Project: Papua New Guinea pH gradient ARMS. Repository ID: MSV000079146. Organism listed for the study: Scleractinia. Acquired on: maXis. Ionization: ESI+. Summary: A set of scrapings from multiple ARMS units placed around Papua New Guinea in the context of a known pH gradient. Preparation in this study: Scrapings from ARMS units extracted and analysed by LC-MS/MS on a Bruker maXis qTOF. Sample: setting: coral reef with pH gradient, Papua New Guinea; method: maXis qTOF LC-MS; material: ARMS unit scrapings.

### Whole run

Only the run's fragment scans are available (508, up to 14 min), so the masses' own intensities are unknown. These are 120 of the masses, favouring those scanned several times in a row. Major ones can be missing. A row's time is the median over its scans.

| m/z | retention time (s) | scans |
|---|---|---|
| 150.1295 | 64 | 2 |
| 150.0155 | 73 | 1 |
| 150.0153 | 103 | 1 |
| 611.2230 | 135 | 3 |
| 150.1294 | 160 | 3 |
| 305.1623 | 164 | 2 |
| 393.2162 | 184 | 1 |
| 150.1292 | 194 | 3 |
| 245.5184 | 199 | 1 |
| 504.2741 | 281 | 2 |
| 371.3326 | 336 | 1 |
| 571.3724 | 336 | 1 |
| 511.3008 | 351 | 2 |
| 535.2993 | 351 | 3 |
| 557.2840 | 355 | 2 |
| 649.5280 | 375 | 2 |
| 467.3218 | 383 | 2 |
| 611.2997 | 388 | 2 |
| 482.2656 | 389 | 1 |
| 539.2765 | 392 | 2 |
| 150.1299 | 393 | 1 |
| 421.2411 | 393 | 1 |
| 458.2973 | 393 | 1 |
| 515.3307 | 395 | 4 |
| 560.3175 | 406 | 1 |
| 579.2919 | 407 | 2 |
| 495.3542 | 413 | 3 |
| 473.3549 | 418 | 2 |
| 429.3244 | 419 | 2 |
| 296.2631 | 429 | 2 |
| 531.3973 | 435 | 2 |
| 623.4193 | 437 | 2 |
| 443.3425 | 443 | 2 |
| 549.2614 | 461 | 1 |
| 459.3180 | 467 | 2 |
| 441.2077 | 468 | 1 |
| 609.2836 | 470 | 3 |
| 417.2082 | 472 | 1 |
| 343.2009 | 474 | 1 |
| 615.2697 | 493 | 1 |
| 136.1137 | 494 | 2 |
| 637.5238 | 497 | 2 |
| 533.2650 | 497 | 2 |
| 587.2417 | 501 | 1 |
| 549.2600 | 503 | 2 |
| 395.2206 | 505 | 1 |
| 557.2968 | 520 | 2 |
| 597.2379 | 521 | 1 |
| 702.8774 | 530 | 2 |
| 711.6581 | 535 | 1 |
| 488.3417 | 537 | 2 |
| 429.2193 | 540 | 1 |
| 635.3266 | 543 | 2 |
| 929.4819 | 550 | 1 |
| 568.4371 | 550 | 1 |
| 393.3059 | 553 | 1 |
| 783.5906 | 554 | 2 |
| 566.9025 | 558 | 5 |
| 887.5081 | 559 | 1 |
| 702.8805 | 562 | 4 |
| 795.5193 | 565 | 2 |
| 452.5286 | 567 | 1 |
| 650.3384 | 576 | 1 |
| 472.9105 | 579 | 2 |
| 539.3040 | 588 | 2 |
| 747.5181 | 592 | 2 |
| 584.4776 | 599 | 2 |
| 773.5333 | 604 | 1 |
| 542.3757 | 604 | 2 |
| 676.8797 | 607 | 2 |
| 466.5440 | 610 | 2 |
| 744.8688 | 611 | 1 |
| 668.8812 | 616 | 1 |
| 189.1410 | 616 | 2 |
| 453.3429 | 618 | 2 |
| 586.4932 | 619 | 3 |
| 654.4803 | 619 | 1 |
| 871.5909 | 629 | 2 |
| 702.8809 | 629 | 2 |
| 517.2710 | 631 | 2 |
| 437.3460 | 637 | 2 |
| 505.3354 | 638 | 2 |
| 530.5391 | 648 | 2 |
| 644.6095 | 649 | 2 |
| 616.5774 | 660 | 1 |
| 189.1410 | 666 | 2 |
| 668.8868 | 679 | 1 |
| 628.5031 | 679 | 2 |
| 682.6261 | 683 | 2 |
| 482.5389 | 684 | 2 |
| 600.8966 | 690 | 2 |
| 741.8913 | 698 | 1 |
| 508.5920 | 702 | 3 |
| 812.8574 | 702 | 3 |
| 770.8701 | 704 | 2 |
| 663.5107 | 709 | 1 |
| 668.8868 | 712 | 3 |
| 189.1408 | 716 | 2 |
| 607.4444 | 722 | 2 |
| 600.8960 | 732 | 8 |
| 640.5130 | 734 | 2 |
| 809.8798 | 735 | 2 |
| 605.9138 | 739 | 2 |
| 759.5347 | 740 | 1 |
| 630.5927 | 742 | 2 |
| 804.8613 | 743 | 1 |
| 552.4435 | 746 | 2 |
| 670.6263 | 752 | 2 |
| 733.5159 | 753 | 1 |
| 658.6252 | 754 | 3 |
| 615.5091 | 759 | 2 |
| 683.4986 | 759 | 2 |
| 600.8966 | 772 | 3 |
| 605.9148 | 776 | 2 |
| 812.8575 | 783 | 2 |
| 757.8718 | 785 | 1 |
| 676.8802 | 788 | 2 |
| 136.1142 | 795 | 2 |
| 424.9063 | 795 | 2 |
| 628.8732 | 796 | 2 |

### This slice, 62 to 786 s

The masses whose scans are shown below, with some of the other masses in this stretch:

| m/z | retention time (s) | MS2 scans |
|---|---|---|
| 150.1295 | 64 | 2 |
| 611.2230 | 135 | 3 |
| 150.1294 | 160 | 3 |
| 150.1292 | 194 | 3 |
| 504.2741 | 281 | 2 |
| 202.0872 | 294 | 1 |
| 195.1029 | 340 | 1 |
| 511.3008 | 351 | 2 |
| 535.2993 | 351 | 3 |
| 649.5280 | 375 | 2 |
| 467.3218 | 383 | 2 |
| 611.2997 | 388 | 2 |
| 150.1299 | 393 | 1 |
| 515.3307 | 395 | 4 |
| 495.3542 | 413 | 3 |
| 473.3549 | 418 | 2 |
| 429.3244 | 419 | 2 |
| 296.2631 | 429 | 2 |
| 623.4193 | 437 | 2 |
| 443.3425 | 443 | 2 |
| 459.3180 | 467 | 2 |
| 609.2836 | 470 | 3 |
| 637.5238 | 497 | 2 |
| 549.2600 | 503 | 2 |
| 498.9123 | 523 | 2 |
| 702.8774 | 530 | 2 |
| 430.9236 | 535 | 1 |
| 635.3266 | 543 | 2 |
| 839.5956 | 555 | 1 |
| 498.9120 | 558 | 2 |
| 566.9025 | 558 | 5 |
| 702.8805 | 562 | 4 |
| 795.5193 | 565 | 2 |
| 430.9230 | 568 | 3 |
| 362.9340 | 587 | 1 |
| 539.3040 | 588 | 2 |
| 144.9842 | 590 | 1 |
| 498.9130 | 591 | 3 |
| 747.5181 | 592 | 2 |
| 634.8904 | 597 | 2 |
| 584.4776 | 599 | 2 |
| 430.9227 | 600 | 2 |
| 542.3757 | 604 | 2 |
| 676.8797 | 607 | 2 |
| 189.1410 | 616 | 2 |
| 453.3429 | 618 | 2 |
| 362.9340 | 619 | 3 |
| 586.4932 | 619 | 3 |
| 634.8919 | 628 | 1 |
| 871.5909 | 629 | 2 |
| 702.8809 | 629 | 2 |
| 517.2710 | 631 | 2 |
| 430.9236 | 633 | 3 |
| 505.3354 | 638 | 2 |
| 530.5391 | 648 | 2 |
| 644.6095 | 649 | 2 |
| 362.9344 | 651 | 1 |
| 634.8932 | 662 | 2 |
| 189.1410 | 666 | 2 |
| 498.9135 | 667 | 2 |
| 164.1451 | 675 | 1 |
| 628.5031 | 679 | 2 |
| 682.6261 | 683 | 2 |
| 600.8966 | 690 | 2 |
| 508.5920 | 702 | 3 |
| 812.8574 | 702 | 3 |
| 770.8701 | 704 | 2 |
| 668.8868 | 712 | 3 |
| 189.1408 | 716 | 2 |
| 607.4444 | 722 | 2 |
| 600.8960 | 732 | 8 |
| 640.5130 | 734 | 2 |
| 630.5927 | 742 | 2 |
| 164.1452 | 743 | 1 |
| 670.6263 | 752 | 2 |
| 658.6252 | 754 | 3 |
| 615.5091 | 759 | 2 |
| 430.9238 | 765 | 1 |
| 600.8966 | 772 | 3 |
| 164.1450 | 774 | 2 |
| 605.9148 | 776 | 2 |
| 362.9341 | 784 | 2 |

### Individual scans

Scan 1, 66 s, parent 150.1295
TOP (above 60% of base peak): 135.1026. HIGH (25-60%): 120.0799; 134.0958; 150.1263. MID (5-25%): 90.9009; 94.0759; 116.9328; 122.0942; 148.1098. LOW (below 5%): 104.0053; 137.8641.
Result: Tentative composition C10H16N+.
Peak formulas, by exact mass:
- m/z 150.1263 C10H16N+ precursor
- m/z 134.0958 C9H12N+ (loss of CH4)
- m/z 122.0942 C8H12N+ (loss of C2H4)
- m/z 120.0799 C8H10N+ (loss of C2H6)

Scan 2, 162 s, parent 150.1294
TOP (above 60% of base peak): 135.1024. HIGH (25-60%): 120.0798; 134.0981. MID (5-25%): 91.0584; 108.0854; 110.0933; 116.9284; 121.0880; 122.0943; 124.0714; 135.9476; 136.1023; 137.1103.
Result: Tentative composition C10H16N+.
Peak formulas, by exact mass:
- m/z 122.0943 C8H12N+ (loss of C2H4)
- m/z 120.0798 C8H10N+ (loss of C2H6)

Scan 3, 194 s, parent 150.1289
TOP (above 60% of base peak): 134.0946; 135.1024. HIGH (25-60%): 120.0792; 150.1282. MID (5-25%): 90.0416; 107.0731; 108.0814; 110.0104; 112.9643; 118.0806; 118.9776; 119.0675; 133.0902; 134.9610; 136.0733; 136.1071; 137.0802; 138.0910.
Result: Tentative composition C10H16N+. This scan alone may not settle the call.
Peak formulas, by exact mass:
- m/z 150.1282 C10H16N+ precursor
- m/z 134.0946 C9H12N+ (loss of CH4)
- m/z 120.0792 C8H10N+ (loss of C2H6)
- m/z 108.0814 C7H10N+ (loss of C3H6)

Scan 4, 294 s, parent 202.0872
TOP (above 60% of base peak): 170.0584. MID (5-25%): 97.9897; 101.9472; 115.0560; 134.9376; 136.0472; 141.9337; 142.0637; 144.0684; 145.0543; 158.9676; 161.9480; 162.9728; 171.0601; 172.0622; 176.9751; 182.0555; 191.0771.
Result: Ion C12H12NO2+, likely [M+H]+ of C12H11NO2; structure open. This scan alone may not settle the call.
Peak formulas, by exact mass:
- m/z 170.0584 C11H8NO+ (loss of CH4O)
- m/z 142.0637 C10H8N+ (loss of C2H4O2)

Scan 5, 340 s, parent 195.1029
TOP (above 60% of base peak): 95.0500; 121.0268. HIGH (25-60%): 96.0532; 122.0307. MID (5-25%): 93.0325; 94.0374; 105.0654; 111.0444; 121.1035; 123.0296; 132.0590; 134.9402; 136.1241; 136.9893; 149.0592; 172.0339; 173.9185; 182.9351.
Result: Ion C11H15O3+, likely [M+H]+ of C11H14O3; structure open. Much of the strong signal is not assigned to this ion.

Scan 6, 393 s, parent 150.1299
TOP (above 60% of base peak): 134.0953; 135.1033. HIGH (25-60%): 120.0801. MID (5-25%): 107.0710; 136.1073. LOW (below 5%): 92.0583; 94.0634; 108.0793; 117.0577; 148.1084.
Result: Tentative composition C10H16N+.
Peak formulas, by exact mass:
- m/z 134.0953 C9H12N+ (loss of CH4)
- m/z 120.0801 C8H10N+ (loss of C2H6)
- m/z 108.0793 C7H10N+ (loss of C3H6)

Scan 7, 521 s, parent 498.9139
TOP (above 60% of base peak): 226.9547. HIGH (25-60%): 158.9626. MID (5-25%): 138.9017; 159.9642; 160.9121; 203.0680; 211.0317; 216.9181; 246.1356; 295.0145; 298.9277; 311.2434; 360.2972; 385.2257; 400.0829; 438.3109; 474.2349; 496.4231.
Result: Reads as inorganic or metal-containing ion. This scan alone may not settle the call.

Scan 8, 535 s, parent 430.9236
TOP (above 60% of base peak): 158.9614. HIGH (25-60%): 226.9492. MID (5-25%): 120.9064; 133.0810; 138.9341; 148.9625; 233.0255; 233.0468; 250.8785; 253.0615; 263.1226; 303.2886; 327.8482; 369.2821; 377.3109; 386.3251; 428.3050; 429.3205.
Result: Reads as inorganic or metal-containing ion. This scan alone may not settle the call.

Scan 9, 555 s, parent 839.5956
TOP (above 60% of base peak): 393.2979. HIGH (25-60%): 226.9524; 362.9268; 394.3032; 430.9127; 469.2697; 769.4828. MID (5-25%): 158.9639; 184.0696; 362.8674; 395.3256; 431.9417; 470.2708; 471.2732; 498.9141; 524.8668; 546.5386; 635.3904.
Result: Tentative composition C46H84N2O9P+.

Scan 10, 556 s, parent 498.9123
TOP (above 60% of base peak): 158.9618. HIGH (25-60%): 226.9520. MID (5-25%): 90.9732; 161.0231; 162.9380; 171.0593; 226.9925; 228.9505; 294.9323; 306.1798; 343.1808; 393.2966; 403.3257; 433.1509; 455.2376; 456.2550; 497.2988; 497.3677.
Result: Reads as inorganic or metal-containing ion. This scan alone may not settle the call.

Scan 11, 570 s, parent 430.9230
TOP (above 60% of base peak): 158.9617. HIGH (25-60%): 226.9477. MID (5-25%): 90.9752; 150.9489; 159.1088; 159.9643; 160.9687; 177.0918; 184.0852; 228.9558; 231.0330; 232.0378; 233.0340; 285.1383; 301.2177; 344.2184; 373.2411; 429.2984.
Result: Reads as inorganic or metal-containing ion. This scan alone may not settle the call.

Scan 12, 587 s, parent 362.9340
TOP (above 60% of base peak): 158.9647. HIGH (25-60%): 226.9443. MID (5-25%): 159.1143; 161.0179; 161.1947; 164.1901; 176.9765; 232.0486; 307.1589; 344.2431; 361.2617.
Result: Reads as inorganic or metal-containing ion. This scan alone may not settle the call.

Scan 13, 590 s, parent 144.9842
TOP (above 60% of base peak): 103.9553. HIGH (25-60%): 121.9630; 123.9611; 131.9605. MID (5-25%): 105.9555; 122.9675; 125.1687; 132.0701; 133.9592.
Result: Reads as inorganic or metal-containing ion.

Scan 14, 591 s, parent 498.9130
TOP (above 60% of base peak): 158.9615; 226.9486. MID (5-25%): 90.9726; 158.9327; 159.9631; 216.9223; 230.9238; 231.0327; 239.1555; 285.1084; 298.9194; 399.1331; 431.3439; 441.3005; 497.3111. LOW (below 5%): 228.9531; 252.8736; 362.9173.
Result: Reads as inorganic or metal-containing ion.

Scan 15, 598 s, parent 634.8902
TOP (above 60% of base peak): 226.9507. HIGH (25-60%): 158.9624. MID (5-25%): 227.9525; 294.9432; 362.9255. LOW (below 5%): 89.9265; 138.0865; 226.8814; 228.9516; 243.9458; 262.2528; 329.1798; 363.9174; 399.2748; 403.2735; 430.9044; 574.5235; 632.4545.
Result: Reads as inorganic or metal-containing ion.

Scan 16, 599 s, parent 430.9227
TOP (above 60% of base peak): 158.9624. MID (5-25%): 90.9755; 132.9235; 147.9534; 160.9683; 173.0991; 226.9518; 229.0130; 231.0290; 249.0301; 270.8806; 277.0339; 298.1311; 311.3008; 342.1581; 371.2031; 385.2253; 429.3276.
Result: Reads as inorganic or metal-containing ion. This scan alone may not settle the call.

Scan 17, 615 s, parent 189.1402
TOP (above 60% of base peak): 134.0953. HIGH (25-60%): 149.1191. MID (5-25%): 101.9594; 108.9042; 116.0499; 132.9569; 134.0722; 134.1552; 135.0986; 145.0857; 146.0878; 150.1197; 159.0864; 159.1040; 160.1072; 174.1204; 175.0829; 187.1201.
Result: Tentative composition C12H17N2+. This scan alone may not settle the call.
Peak formulas, by exact mass:
- m/z 134.0953 C9H12N+ (loss of C3H5N)
- m/z 116.0499 C8H6N+ (loss of C4H11N)

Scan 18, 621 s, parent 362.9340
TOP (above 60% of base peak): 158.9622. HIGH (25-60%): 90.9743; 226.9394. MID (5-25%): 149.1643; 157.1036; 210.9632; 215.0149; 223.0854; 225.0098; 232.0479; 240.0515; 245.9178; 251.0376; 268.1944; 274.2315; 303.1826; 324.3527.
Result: Reads as inorganic or metal-containing ion. This scan alone may not settle the call.

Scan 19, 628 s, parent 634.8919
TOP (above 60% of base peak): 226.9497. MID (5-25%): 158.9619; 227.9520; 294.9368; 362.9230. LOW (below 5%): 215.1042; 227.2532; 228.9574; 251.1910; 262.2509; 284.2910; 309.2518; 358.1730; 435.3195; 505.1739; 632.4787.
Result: Reads as inorganic or metal-containing ion.

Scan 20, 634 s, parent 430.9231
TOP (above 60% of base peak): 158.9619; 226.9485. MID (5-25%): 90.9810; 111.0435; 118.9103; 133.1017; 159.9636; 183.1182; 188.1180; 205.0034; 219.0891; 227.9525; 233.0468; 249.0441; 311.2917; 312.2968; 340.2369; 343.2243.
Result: Reads as inorganic or metal-containing ion. This scan alone may not settle the call.

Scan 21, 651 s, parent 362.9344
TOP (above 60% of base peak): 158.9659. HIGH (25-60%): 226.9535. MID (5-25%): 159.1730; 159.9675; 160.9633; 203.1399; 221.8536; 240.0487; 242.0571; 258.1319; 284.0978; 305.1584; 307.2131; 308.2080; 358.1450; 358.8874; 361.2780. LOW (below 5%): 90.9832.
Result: Reads as inorganic or metal-containing ion. This scan alone may not settle the call.

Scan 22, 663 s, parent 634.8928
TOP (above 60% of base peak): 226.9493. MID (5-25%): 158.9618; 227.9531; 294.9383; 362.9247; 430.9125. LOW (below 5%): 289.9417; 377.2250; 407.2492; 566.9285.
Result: Reads as inorganic or metal-containing ion.

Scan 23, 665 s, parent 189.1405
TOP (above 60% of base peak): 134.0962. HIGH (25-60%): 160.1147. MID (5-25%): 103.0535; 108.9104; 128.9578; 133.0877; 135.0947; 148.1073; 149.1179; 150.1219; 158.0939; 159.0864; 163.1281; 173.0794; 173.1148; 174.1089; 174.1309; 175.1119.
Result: Tentative composition C12H17N2+. This scan alone may not settle the call. Much of the strong signal is not assigned to this ion.

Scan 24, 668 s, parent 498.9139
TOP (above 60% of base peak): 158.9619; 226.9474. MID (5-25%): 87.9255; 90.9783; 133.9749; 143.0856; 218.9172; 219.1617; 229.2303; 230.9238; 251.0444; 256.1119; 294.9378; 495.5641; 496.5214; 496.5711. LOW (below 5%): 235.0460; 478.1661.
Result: Reads as inorganic or metal-containing ion.

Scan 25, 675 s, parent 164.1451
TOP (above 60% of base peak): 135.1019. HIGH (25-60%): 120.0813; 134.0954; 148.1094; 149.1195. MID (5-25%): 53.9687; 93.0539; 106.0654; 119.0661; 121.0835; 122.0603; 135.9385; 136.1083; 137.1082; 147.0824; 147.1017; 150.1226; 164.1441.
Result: Tentative composition C11H18N+. This scan alone may not settle the call. Much of the strong signal is not assigned to this ion.

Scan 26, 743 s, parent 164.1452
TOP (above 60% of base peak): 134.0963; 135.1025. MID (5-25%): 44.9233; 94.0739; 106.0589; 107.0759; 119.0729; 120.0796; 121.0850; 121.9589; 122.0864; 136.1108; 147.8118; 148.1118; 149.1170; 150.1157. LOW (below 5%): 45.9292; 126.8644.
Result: Tentative composition C11H18N+. This scan alone may not settle the call.
Peak formulas, by exact mass:
- m/z 148.1118 C10H14N+ (loss of CH4)
- m/z 136.1108 C9H14N+ (loss of C2H4)
- m/z 134.0963 C9H12N+ (loss of C2H6)
- m/z 120.0796 C8H10N+ (loss of C3H8)

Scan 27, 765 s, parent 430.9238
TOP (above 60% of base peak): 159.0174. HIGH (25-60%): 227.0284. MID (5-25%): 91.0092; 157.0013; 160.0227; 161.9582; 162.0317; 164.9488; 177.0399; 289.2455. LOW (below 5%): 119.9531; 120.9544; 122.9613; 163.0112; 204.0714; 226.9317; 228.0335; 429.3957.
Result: Reads as inorganic or metal-containing ion. This scan alone may not settle the call.

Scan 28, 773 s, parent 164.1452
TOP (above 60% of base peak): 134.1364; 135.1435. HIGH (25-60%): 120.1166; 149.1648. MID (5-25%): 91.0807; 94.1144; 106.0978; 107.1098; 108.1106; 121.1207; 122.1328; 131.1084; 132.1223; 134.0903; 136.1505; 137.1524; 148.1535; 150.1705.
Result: Tentative composition C11H18N+. This scan alone may not settle the call. Much of the strong signal is not assigned to this ion.

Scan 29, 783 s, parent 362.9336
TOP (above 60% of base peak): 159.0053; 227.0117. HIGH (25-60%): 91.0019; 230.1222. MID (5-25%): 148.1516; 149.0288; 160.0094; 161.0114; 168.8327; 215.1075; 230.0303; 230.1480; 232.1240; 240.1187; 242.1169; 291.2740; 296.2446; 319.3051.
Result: Reads as inorganic or metal-containing ion. This scan alone may not settle the call.

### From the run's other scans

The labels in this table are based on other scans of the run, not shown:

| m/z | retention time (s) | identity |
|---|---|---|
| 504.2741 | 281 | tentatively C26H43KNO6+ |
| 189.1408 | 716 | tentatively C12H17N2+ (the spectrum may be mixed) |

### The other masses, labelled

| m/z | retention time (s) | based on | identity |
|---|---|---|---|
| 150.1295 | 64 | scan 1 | tentatively C10H16N+ |
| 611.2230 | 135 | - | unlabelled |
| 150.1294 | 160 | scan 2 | tentatively C10H16N+ |
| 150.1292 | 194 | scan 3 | tentatively C10H16N+ |
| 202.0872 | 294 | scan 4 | probably C12H11NO2 [M+H]+ |
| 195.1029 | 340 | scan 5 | probably C11H14O3 [M+H]+ (the spectrum may be mixed) |
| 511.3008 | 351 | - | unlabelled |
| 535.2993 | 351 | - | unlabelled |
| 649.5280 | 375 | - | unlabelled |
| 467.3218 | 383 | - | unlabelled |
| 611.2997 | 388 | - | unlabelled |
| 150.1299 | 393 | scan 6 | tentatively C10H16N+ |
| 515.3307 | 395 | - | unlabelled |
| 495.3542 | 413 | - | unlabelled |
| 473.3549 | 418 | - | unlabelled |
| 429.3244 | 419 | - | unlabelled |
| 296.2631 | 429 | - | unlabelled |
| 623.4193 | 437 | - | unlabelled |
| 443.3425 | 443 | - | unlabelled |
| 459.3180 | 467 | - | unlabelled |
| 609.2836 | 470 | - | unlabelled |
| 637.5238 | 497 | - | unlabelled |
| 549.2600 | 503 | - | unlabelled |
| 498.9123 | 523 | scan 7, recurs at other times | probably an inorganic or metal-containing ion (perhaps background, or a peak's tail) |
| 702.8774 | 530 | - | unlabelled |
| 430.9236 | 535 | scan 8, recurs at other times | probably an inorganic or metal-containing ion (perhaps background, or a peak's tail) |
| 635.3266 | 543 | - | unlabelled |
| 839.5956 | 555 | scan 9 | tentatively C46H84N2O9P+ |
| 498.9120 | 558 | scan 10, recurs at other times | probably an inorganic or metal-containing ion (perhaps background, or a peak's tail) |
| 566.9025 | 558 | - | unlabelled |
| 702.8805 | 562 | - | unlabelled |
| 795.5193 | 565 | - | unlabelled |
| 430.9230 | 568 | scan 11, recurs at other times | probably an inorganic or metal-containing ion (perhaps background, or a peak's tail) |
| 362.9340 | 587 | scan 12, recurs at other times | probably an inorganic or metal-containing ion (perhaps background, or a peak's tail) |
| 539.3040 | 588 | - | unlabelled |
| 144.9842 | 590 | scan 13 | probably an inorganic or metal-containing ion |
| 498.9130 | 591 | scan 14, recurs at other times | probably an inorganic or metal-containing ion (perhaps background, or a peak's tail) |
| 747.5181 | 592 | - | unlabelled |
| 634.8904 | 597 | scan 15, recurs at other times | probably an inorganic or metal-containing ion (perhaps background, or a peak's tail) |
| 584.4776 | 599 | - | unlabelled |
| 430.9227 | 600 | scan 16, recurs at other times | probably an inorganic or metal-containing ion (perhaps background, or a peak's tail) |
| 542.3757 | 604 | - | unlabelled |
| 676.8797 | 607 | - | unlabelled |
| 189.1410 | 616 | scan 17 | tentatively C12H17N2+ |
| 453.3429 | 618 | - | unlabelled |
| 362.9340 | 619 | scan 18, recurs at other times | probably an inorganic or metal-containing ion (perhaps background, or a peak's tail) |
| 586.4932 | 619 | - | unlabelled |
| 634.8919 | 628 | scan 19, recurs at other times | probably an inorganic or metal-containing ion (perhaps background, or a peak's tail) |
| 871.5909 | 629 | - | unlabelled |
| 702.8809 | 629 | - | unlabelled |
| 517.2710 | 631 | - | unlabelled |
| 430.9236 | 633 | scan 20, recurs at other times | probably an inorganic or metal-containing ion (perhaps background, or a peak's tail) |
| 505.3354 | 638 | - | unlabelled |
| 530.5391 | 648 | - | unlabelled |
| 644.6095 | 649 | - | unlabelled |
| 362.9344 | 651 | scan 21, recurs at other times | probably an inorganic or metal-containing ion (perhaps background, or a peak's tail) |
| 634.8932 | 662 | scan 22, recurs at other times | probably an inorganic or metal-containing ion (perhaps background, or a peak's tail) |
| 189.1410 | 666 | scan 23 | tentatively C12H17N2+ (the spectrum may be mixed) |
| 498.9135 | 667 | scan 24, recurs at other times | probably an inorganic or metal-containing ion (perhaps background, or a peak's tail) |
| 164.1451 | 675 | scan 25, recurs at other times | tentatively C11H18N+ (the spectrum may be mixed) (perhaps background, or a peak's tail) |
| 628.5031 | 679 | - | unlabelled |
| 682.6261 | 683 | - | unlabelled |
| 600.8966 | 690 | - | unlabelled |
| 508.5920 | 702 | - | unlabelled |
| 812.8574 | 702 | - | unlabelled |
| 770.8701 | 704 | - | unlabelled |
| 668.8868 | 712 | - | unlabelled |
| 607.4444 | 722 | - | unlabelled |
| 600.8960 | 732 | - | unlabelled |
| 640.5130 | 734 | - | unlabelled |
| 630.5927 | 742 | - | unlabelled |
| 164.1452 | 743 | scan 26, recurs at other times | tentatively C11H18N+ (perhaps background, or a peak's tail) |
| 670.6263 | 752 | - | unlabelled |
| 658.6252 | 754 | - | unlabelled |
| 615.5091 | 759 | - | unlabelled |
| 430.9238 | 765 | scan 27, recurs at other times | probably an inorganic or metal-containing ion (perhaps background, or a peak's tail) |
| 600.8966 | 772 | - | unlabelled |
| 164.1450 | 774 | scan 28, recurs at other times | tentatively C11H18N+ (the spectrum may be mixed) (perhaps background, or a peak's tail) |
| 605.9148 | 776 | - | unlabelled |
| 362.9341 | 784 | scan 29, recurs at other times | probably an inorganic or metal-containing ion (perhaps background, or a peak's tail) |